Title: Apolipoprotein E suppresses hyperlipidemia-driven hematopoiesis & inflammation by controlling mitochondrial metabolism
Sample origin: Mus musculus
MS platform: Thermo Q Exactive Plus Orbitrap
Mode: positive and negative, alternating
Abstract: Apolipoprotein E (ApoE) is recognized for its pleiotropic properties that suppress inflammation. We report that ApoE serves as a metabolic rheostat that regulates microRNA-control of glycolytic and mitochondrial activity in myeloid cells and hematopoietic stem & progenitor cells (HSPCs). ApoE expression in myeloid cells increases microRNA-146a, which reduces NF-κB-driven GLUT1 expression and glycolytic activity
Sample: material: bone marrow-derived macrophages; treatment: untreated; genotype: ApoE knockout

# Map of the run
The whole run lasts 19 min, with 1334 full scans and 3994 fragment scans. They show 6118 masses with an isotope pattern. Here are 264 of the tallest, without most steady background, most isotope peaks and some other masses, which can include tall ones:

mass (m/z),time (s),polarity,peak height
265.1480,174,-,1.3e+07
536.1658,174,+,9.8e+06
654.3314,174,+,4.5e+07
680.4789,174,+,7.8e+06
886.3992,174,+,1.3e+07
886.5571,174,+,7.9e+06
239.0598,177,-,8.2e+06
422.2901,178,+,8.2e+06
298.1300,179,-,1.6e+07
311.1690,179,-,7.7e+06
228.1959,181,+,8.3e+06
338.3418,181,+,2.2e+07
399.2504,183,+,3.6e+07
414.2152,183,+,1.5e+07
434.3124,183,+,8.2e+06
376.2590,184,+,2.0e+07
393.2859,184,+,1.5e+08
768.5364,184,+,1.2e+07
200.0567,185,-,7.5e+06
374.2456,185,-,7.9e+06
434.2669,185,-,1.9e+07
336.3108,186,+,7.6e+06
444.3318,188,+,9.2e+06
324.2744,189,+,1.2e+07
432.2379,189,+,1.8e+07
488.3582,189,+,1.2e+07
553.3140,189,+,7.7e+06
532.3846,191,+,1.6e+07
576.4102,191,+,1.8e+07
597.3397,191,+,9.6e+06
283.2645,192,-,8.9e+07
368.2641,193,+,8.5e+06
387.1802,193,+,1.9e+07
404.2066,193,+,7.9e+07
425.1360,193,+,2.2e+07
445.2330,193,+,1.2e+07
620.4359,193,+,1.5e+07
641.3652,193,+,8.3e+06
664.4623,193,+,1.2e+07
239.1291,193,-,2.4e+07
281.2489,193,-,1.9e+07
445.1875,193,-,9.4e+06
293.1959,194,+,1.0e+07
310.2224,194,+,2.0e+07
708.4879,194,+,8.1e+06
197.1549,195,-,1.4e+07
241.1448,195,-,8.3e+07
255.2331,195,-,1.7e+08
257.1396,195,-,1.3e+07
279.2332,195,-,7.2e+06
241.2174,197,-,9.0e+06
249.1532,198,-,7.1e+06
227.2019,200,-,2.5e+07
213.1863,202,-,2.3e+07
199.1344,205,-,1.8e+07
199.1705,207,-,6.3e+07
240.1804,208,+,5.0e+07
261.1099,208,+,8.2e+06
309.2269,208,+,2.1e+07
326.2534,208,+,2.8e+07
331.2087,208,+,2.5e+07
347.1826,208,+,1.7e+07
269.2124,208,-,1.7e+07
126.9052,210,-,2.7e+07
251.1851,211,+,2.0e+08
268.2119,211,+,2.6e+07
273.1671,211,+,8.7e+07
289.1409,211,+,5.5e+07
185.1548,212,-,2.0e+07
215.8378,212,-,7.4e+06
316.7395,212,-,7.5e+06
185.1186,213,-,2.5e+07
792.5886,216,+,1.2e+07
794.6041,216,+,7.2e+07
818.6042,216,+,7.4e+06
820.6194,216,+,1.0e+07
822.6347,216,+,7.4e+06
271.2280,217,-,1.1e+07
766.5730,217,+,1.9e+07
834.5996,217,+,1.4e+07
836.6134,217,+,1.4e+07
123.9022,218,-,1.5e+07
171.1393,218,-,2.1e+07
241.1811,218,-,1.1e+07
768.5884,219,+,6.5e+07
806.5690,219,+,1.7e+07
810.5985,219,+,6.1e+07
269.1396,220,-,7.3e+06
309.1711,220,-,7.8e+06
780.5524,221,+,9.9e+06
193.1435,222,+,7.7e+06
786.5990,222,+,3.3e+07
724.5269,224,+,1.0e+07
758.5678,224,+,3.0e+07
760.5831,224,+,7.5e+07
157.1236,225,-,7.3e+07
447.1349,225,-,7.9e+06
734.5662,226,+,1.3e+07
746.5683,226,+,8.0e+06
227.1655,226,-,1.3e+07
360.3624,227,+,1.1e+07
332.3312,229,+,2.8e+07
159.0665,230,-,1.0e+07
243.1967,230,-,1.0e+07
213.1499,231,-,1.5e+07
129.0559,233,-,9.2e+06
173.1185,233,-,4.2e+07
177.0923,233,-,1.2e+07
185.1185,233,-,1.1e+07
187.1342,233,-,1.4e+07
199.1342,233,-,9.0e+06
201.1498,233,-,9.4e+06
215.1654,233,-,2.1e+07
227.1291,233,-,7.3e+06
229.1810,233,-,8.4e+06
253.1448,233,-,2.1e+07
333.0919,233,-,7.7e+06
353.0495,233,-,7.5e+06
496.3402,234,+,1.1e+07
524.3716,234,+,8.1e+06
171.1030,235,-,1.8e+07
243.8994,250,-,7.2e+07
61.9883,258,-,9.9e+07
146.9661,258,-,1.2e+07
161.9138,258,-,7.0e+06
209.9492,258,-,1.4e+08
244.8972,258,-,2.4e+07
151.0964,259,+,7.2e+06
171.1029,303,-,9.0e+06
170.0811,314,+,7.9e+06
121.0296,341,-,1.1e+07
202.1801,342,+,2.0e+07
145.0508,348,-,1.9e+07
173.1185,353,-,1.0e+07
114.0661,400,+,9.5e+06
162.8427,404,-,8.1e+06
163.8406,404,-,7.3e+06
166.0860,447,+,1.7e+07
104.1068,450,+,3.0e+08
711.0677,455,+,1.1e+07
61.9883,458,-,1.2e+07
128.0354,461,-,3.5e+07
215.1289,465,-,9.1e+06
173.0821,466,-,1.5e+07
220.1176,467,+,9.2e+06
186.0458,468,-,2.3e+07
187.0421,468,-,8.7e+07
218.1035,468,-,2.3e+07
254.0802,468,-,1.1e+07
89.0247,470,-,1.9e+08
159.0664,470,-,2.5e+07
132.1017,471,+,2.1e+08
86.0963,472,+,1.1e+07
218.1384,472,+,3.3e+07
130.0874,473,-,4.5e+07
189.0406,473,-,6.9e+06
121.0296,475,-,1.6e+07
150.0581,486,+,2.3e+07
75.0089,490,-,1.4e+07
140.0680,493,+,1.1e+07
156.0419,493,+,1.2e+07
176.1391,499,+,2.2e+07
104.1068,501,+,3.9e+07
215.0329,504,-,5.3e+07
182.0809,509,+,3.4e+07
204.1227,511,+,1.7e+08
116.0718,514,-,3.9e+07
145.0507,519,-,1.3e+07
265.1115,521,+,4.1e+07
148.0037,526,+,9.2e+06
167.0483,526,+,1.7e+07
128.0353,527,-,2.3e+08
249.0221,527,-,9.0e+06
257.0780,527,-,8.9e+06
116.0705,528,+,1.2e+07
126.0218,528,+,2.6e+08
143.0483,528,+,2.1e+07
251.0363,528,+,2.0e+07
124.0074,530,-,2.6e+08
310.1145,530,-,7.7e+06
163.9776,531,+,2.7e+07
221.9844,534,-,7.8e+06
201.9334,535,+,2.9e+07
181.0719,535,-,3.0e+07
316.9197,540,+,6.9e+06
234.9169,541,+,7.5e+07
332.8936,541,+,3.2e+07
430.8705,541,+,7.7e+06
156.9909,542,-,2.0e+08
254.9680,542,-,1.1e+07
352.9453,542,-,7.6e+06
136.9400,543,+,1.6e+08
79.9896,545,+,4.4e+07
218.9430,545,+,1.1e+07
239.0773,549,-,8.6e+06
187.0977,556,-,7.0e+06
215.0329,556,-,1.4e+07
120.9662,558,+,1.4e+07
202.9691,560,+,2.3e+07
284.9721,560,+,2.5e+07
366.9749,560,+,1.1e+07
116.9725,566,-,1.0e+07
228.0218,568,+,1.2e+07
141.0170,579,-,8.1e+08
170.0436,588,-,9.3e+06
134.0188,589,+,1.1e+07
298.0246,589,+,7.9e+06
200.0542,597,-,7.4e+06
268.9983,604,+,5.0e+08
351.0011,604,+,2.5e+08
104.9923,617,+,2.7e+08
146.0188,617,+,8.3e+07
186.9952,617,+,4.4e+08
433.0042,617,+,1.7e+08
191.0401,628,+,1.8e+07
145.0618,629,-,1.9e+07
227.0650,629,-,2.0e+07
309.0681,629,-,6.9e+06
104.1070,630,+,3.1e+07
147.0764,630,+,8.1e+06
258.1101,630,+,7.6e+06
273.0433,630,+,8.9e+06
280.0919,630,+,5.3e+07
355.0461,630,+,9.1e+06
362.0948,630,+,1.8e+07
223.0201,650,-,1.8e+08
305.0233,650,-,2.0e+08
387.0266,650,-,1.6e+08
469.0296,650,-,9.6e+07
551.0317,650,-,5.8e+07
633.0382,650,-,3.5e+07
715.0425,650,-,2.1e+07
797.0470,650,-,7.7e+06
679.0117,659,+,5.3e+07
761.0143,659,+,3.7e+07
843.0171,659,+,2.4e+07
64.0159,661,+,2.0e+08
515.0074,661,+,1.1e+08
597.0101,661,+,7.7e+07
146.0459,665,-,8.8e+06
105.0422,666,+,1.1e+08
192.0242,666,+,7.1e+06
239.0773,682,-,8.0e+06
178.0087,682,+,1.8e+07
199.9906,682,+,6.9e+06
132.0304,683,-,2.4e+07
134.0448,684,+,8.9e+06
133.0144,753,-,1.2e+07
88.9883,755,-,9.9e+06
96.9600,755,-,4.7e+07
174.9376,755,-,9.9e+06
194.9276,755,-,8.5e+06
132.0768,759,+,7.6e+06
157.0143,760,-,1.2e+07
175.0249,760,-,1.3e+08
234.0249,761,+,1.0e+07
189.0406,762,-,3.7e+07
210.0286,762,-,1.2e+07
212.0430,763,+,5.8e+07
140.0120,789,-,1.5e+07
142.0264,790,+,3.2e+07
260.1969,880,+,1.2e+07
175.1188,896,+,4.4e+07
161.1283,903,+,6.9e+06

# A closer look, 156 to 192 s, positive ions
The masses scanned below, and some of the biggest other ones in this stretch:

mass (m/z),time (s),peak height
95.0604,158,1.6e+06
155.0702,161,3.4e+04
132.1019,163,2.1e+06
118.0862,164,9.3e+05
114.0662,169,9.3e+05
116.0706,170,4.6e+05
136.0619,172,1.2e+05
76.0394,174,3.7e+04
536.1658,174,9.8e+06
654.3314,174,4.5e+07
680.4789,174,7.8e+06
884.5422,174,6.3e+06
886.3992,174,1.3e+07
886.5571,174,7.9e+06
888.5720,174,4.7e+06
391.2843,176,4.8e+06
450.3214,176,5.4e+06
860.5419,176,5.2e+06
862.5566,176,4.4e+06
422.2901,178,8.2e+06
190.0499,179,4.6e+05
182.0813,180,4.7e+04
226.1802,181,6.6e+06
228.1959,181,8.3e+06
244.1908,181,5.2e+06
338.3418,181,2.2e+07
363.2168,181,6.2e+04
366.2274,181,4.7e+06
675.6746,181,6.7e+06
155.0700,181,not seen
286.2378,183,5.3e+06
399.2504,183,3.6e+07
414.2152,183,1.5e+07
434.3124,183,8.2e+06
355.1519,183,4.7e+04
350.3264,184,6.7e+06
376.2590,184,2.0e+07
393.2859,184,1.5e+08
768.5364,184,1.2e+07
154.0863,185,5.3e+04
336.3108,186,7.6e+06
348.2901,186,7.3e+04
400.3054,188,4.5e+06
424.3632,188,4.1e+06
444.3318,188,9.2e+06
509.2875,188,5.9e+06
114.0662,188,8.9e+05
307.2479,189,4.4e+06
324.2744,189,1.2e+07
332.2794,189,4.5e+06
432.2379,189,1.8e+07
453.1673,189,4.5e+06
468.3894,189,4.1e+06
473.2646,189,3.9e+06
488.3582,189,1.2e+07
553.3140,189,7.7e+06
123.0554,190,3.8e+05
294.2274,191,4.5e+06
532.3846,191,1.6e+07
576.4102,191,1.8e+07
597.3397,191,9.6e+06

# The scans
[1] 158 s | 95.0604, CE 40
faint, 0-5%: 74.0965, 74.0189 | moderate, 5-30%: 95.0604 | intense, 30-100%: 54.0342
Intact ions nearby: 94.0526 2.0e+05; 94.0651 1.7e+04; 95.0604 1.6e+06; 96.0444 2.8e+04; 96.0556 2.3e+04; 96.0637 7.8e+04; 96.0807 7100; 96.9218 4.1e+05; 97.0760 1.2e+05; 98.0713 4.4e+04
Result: The ion is C5H7N2+.
Annotated peaks:
54.0342: C3H4N+ (C2H3N lost)
95.0604: precursor

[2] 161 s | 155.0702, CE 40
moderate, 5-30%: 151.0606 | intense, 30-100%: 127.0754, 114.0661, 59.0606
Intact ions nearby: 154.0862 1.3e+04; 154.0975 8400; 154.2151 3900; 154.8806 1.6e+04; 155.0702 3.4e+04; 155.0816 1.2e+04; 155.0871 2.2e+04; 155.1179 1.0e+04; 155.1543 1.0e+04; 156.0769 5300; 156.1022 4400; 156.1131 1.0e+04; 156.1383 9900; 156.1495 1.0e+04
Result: Ion formula probably C8H11O3+. A better scan would help confirm this. The spectrum may be mixed.

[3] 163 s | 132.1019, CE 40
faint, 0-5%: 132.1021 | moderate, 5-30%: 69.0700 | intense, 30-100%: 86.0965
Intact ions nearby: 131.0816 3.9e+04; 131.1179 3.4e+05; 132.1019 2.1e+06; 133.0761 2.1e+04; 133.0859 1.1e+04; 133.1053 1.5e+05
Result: Tentatively Isoleucine, CCC(C)C(N)C(=O)O or a related isomer (C6H13NO2, [M+H]+). Likely class: Carboxylic acids and derivatives.
Annotated peaks:
69.0700: C5H9+ (CH5NO2 lost)
86.0965: C5H12N+ (CH2O2 lost)
132.1021: precursor
Ranked candidates for C6H13NO2 [M+H]+:
Isoleucine, CCC(C)C(N)C(=O)O (0.32)
Leucine, CC(C)CC(N)C(=O)O (0.09)
Norleucine, CCCCC(N)C(=O)O (0.03)
none of these (0.56)

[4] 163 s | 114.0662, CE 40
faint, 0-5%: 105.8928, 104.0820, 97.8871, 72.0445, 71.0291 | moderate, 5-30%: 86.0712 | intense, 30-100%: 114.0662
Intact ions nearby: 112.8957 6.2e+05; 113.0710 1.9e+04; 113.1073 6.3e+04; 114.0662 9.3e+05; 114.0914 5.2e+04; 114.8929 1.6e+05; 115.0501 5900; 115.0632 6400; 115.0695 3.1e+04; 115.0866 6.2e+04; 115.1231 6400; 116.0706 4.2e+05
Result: Tentatively Creatinine, CN1CC(=O)NC1=N or a related isomer (C4H7N3O, [M+H]+). Likely class: Carboxylic acids and derivatives.
Annotated peaks:
72.0445: C3H6NO+ (CH2N2 lost)
86.0712: C3H8N3+ (CO lost)
114.0662: precursor
Ranked candidates:
Creatinine, CN1CC(=O)NC1=N as [M+H]+ (0.26)
Creatine, CN(CC(=O)O)C(=N)N as [M+H-H2O]+ (0.07)
none of these (0.67)

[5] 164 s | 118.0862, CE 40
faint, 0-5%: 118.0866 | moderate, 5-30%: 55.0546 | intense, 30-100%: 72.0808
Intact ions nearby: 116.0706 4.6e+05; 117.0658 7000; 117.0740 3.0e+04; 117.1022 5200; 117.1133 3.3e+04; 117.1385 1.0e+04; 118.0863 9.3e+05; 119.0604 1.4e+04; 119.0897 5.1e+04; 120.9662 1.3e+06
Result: The ion is C5H12NO2+. Likely class: Carboxylic acids and derivatives.
Annotated peaks:
55.0546: C4H7+ (CH5NO2 lost)
72.0808: C4H10N+ (CH2O2 lost)
118.0866: precursor

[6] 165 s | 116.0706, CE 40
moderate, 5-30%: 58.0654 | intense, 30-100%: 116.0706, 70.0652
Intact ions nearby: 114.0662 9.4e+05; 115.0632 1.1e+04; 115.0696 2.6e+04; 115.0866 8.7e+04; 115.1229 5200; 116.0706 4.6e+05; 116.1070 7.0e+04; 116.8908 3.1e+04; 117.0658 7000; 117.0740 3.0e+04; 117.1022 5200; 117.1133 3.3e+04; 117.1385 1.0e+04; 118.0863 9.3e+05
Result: Likely Proline, O=C(O)C1CCCN1 or a close isomer (C5H9NO2, [M+H]+). Likely class: Carboxylic acids and derivatives.
Annotated peaks:
58.0654: C3H8N+ (C2H2O2 lost)
70.0652: C4H8N+ (CH2O2 lost)
116.0706: precursor
Ranked candidates for C5H9NO2 [M+H]+:
Proline, O=C(O)C1CCCN1 (0.49)
none of these (0.51)

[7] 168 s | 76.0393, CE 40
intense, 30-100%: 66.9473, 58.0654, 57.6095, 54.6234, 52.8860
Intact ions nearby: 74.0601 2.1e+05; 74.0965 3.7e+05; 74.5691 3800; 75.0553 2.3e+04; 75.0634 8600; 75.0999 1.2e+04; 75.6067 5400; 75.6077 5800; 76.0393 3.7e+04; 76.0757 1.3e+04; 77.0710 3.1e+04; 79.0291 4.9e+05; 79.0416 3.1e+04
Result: The ion is C2H6NO2+. A better scan would help confirm this. Some main peaks are unassigned, so the spectrum may be mixed.

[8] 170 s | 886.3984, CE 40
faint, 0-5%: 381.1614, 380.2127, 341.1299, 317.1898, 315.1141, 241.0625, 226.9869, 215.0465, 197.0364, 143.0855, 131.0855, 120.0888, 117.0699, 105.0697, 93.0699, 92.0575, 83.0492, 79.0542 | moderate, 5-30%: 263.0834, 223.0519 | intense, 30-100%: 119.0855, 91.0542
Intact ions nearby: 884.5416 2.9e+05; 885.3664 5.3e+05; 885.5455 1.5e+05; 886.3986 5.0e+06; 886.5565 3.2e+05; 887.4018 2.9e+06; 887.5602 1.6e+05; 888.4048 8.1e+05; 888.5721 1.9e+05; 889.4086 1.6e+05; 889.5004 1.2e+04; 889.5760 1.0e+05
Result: By mass alone: 119.0855 C9H11+, 91.0542 C7H7+.

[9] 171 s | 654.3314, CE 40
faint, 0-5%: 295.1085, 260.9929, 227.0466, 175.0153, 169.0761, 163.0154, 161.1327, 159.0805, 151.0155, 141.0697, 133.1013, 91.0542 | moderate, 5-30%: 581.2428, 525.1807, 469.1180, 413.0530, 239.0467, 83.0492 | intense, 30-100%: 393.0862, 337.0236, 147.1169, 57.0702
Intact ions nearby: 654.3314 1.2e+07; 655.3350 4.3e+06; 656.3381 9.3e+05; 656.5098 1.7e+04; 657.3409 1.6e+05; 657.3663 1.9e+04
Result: Ion formula probably C33H54NO8P2+.
Annotated peaks:
57.0702: C4H9+
83.0492: C5H7O+
141.0697: C11H9+
147.1169: C11H15+
163.0154: C5H8O4P+
227.0466: C10H12O4P+
239.0467: C11H12O4P+
337.0236: C11H15O8P2+
393.0862: C15H23O8P2+
469.1180: C21H27O8P2+ (C12H27N lost)
525.1807: C25H35O8P2+ (C8H19N lost)
581.2428: C29H43O8P2+ (C4H11N lost)
Ranked candidates for C33H50O8P2 [M+NH4]+:
CC(C)(C)c1ccc(OP2(=O)OCC3(CO2)COP(=O)(Oc2ccc(C(C)(C)C)cc2C(C)(C)C)OC3)c(C(C)(C)C)c1 (0.35)
none of these (0.65)

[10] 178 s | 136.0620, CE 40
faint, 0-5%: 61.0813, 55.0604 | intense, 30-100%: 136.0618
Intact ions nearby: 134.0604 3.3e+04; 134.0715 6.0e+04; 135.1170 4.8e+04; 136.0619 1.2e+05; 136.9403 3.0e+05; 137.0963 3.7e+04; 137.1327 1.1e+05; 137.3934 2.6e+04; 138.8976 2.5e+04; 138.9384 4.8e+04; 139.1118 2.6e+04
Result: The ion is C5H6N5+. A better scan would help confirm this.

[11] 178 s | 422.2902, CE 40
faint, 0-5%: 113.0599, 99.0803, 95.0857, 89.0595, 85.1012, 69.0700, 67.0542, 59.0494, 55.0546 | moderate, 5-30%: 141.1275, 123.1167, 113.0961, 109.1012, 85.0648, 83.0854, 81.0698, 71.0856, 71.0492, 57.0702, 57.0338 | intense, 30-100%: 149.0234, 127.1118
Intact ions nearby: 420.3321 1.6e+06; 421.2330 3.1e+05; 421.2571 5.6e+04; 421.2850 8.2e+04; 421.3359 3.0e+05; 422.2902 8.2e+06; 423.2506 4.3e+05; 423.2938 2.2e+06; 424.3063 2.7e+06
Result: The ion is C24H40NO5+.
Annotated peaks:
57.0338: C3H5O+
57.0702: C4H9+
69.0700: C5H9+
71.0492: C4H7O+
71.0856: C5H11+
81.0698: C6H9+
83.0854: C6H11+
85.0648: C5H9O+
109.1012: C8H13+
113.0961: C7H13O+
123.1167: C9H15+
127.1118: C8H15O+
141.1275: C9H17O+
149.0234: C8H5O3+

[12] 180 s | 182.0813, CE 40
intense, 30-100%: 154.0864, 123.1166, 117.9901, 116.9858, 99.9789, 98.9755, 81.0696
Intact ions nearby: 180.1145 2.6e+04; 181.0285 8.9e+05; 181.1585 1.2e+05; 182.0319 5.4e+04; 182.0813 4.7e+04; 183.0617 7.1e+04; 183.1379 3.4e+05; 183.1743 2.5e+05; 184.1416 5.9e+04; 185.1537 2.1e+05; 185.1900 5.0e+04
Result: Ion formula probably C9H12NO3+. Some main peaks are unassigned, so the spectrum may be mixed. The spectrum may be mixed.

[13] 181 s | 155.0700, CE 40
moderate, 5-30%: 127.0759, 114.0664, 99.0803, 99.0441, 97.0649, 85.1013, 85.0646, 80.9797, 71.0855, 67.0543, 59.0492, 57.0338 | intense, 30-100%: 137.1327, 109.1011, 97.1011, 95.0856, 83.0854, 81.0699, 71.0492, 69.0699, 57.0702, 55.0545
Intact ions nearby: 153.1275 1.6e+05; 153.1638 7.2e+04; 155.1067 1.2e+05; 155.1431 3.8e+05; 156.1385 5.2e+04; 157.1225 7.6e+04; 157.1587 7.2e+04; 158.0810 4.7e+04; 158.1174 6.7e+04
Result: The ion is C8H11O3+.
Annotated peaks:
55.0545: C4H7+ (C4H4O3 lost)
57.0338: C3H5O+ (C5H6O2 lost)
57.0702: C4H9+ (C4H2O3 lost)
59.0492: C3H7O+ (C5H4O2 lost)
67.0543: C5H7+ (C3H4O3 lost)
69.0699: C5H9+ (C3H2O3 lost)
71.0492: C4H7O+ (C4H4O2 lost)
71.0855: C5H11+ (C3O3 lost)
81.0699: C6H9+ (C2H2O3 lost)
83.0854: C6H11+ (C2O3 lost)
85.0646: C5H9O+ (C3H2O2 lost)
97.0649: C6H9O+ (C2H2O2 lost)
99.0441: C5H7O2+ (C3H4O lost)
99.0803: C6H11O+ (C2O2 lost)
127.0759: C7H11O2+ (CO lost)
Ranked candidates for C8H10O3 [M+H]+:
hexahydrophthalic anhydride, O=C1OC(=O)C2CCCCC12 (0.07)
Hydroxytyrosol, OCCc1ccc(O)c(O)c1 (0.06)
none of these (0.87)

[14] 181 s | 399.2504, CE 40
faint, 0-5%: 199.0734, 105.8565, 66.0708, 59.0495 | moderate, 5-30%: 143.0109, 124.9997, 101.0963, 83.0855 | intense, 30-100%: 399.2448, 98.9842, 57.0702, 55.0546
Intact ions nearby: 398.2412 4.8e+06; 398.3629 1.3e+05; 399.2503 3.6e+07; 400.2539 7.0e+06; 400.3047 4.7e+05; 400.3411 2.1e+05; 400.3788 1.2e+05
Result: Putatively Tri(butoxyethyl)phosphate (C18H39O7P, [M+H]+): O(CCCC)CCOP(=O)(OCCOCCCC)OCCOCCCC. Belongs to Organic phosphoric acids and derivatives.
Annotated peaks:
55.0546: C4H7+
57.0702: C4H9+ (*CCCC)
59.0495: C3H7O+
83.0855: C6H11+
98.9842: H4O4P+
101.0963: C6H13O+ (*CCOCCCC)
124.9997: C2H6O4P+
143.0109: C2H8O5P+
199.0734: C6H16O5P+

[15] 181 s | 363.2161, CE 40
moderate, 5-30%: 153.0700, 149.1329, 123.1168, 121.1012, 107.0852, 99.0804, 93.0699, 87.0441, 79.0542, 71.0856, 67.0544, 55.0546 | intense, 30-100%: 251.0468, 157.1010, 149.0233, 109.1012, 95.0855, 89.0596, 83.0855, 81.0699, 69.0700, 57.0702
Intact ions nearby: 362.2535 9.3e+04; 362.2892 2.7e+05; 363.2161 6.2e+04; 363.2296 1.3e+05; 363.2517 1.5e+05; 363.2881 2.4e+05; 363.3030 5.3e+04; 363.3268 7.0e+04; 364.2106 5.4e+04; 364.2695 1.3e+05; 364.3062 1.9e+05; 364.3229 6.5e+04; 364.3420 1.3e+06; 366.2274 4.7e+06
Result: Likely formula C21H30O5 ([M+H]+, ion C21H31O5+). The spectrum may be mixed.
Annotated peaks:
55.0546: C4H7+
57.0702: C4H9+
67.0544: C5H7+
69.0700: C5H9+
71.0856: C5H11+
79.0542: C6H7+
81.0699: C6H9+
83.0855: C6H11+
87.0441: C4H7O2+
93.0699: C7H9+
95.0855: C7H11+
99.0804: C6H11O+
107.0852: C8H11+
109.1012: C8H13+
121.1012: C9H13+
123.1168: C9H15+
149.0233: C8H5O3+
149.1329: C11H17+
153.0700: C12H9+
157.1010: C12H13+

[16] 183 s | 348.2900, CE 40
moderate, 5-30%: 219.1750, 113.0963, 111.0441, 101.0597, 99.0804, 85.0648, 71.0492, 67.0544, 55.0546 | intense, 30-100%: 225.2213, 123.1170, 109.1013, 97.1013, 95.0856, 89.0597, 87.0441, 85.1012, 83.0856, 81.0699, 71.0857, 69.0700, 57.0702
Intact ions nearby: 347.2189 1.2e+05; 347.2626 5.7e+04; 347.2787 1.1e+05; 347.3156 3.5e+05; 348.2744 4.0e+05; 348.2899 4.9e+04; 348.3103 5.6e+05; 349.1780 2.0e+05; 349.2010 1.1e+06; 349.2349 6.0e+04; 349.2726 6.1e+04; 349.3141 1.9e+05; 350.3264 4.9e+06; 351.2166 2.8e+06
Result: The ion is C22H38NO2+.
Annotated peaks:
55.0546: C4H7+
57.0702: C4H9+
67.0544: C5H7+
69.0700: C5H9+
71.0492: C4H7O+
71.0857: C5H11+
81.0699: C6H9+
83.0856: C6H11+
85.0648: C5H9O+
85.1012: C6H13+
87.0441: C4H7O2+
95.0856: C7H11+
97.1013: C7H13+
99.0804: C6H11O+
101.0597: C5H9O2+
109.1013: C8H13+
111.0441: C6H7O2+
113.0963: C7H13O+
123.1170: C9H15+
219.1750: C15H23O+ (C7H15NO lost)
225.2213: C15H29O+ (C7H9NO lost)

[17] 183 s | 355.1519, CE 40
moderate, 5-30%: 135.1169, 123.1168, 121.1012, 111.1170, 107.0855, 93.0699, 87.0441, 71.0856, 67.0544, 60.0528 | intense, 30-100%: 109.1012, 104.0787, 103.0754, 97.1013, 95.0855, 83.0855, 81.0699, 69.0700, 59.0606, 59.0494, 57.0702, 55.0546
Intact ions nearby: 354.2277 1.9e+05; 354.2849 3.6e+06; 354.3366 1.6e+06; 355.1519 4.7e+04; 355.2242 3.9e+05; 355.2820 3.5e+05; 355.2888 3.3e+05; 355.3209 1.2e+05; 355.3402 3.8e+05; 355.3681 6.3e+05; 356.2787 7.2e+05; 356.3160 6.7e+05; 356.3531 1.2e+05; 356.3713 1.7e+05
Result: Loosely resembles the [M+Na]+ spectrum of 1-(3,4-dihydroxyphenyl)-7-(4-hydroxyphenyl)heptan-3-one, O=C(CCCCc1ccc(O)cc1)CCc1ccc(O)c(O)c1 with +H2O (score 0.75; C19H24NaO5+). Formula candidates: C17H19N6O3+ 0.10. By mass alone: 135.1169 C10H15+, 123.1168 C9H15+, 121.1012 C9H13+, 111.1170 C8H15+, 109.1012 C8H13+, 107.0855 C8H11+, 103.0754 C5H11O2+, 97.1013 C7H13+, 95.0855 C7H11+, 93.0699 C7H9+, 87.0441 C4H7O2+, 83.0855 C6H11+, 81.0699 C6H9+, 71.0856 C5H11+, 69.0700 C5H9+, 67.0544 C5H7+, 59.0606 C2H7N2+, 59.0494 C3H7O+, 57.0702 C4H9+, 55.0546 C4H7+. The spectrum may be mixed.

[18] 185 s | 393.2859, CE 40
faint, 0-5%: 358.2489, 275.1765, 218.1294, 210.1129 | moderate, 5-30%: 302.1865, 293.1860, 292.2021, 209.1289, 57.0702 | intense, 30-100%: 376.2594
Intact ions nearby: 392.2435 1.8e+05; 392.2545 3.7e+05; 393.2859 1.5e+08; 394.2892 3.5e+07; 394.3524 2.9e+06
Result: [M+NH4]+ of C21H33N3O3; best candidate, uncertain: CC(C)(C)C(=O)Nc1cc(NC(=O)C(C)(C)C)cc(NC(=O)C(C)(C)C)c1. Likely class: Benzene and substituted derivatives.
Annotated peaks:
57.0702: C4H9+
209.1289: C11H17N2O2+ (C10H20N2O lost)
292.2021: C16H26N3O2+ (C5H11NO lost)
293.1860: C16H25N2O3+ (C5H12N2 lost)
376.2594: C21H34N3O3+ (NH3 lost)
Ranked candidates for C21H33N3O3 [M+NH4]+:
CC(C)(C)C(=O)Nc1cc(NC(=O)C(C)(C)C)cc(NC(=O)C(C)(C)C)c1 (0.65)
N-[3,5-bis(2-methylbutanoylamino)phenyl]-2-methylbutanamide, CCC(C)C(=O)Nc1cc(NC(=O)C(C)CC)cc(NC(=O)C(C)CC)c1 (0.05)
none of these (0.30)

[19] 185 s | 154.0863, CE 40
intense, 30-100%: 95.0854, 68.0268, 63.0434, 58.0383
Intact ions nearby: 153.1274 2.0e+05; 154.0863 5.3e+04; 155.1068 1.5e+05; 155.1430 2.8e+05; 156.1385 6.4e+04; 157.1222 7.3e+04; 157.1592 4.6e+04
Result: The ion is C8H12NO2+.
Annotated peaks:
63.0434: C2H7O2+ (C6H5N lost)
95.0854: C7H11+ (CHNO2 lost)

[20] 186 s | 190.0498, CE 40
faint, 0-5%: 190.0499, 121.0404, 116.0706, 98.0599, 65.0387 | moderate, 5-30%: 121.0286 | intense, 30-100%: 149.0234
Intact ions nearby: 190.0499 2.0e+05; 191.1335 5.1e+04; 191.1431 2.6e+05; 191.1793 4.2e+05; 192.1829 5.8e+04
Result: The ion is C10H8NO3+. A better scan would help confirm this.
Annotated peaks:
121.0286: C7H5O2+ (C3H3NO lost)
149.0234: C8H5O3+ (C2H3N lost)
190.0499: precursor

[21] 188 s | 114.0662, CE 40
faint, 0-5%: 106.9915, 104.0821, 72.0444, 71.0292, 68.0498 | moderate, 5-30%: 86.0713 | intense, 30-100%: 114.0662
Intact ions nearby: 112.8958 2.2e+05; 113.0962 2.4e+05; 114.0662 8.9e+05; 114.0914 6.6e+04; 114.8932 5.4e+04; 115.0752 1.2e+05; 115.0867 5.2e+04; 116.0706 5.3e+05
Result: [M+H]+ of C4H7N3O; best candidate, uncertain: Creatinine, CN1CC(=O)NC1=N.
Annotated peaks:
72.0444: C3H6NO+ (CH2N2 lost)
86.0713: C3H8N3+ (CO lost)
114.0662: precursor
Ranked candidates:
Creatinine, CN1CC(=O)NC1=N as [M+H]+ (0.64)
Creatine, CN(CC(=O)O)C(=N)N as [M+H-H2O]+ (0.03)
none of these (0.33)

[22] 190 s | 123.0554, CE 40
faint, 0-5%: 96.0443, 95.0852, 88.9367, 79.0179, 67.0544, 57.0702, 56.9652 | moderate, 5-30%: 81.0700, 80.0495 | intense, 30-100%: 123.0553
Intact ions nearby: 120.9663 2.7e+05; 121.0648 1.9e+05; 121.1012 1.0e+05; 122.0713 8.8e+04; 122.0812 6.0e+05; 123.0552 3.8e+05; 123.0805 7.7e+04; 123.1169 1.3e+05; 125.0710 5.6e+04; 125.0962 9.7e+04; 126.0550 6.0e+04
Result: The ion is C6H7N2O+. Likely class: Pyridines and derivatives.
Annotated peaks:
67.0544: C5H7+ (CN2O lost)
79.0179: C5H3O+ (CH4N2 lost)
80.0495: C5H6N+ (HNCO lost)
96.0443: C5H6NO+ (HCN lost)
123.0553: precursor

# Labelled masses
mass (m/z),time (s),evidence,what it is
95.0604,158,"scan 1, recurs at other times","C5H7N2+ (perhaps background, or a peak's tail)"
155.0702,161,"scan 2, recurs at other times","tentatively C8H11O3+ (the spectrum may be mixed) (perhaps background, or a peak's tail)"
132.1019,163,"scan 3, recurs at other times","tentatively Isoleucine or an isomer, C6H13NO2 [M+H]+ (perhaps background, or a peak's tail)"
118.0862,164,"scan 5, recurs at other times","C5H12NO2+ (perhaps background, or a peak's tail)"
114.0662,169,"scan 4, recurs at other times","tentatively Creatinine or an isomer, C4H7N3O [M+H]+ (perhaps background, or a peak's tail)"
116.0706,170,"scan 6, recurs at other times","likely Proline or an isomer, C5H9NO2 [M+H]+ (perhaps background, or a peak's tail)"
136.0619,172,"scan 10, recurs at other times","probably C5H6N5+ (perhaps background, or a peak's tail)"
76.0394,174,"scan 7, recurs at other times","probably C2H6NO2+ (the spectrum may be mixed) (perhaps background, or a peak's tail)"
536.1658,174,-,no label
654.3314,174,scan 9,tentatively C33H54NO8P2+
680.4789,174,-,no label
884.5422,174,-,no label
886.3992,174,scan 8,no label
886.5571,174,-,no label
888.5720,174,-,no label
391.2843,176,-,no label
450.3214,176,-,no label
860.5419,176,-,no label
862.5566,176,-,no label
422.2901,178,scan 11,C24H40NO5+
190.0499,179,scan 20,probably C10H8NO3+
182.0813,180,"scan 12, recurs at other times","tentatively C9H12NO3+ (the spectrum may be mixed) (perhaps background, or a peak's tail)"
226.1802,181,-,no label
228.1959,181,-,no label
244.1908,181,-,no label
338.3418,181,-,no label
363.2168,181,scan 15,probably C21H30O5 [M+H]+ (the spectrum may be mixed)
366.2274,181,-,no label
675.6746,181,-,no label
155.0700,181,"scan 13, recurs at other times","C8H11O3+ (not in the survey scan, so doubtful) (perhaps background, or a peak's tail)"
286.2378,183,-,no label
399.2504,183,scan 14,"putatively Tri(butoxyethyl)phosphate, C18H39O7P [M+H]+, usually a lab contaminant"
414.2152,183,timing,"probably [M+K]+ of the molecule that gives 393.2859 (C21H33N3O3), usually a lab contaminant"
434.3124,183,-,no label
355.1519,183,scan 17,no label
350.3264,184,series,"likely a PEG-type polymer or detergent, one of a series with steps of C2H4O"
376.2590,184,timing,"probably [M+H]+ of the molecule that gives 393.2859 (C21H33N3O3), usually a lab contaminant"
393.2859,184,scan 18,"tentatively CC(C)(C)C(=O)Nc1cc(NC(=O)C(C)(C)C)cc(NC(=O)C(C)(C)C)c1, C21H33N3O3 [M+NH4]+, usually a lab contaminant"
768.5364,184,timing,"probably [2M+NH4]+ of the molecule that gives 393.2859 (C21H33N3O3), usually a lab contaminant"
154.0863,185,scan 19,C8H12NO2+
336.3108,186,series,"likely a PEG-type polymer or detergent, one of a series with steps of C2H4O"
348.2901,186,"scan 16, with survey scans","probably an isotope peak of 346.2950, and not the ion that its scan alone suggests"
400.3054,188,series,"likely a PEG-type polymer or detergent, one of a series with steps of C2H4O"
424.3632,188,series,"likely a PEG-type polymer or detergent, one of a series with steps of C2H4O"
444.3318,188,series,"likely a PEG-type polymer or detergent, one of a series with steps of C2H4O"
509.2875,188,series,"likely a PEG-type polymer or detergent, one of a series with steps of C2H4O"
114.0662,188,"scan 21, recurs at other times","tentatively Creatinine, C4H7N3O [M+H]+ (perhaps background, or a peak's tail)"
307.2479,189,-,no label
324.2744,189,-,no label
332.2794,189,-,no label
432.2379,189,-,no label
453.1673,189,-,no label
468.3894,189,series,"likely a PEG-type polymer or detergent, one of a series with steps of C2H4O"
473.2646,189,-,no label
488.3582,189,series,"likely a PEG-type polymer or detergent, one of a series with steps of C2H4O"
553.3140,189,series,"likely a PEG-type polymer or detergent, one of a series with steps of C2H4O"
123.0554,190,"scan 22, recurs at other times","C6H7N2O+ (perhaps background, or a peak's tail)"
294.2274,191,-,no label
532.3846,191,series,"likely a PEG-type polymer or detergent, one of a series with steps of C2H4O"
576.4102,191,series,"likely a PEG-type polymer or detergent, one of a series with steps of C2H4O"
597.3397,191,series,"likely a PEG-type polymer or detergent, one of a series with steps of C2H4O"

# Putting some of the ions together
- At 184 s, 4 masses probably come from one molecule, tentatively CC(C)(C)C(=O)Nc1cc(NC(=O)C(C)(C)C)cc(NC(=O)C(C)(C)C)c1 (C21H33N3O3), usually a lab contaminant: 393.2859 [M+NH4]+, 376.2590 [M+H]+, 414.2152 [M+K]+ and 768.5364 [2M+NH4]+.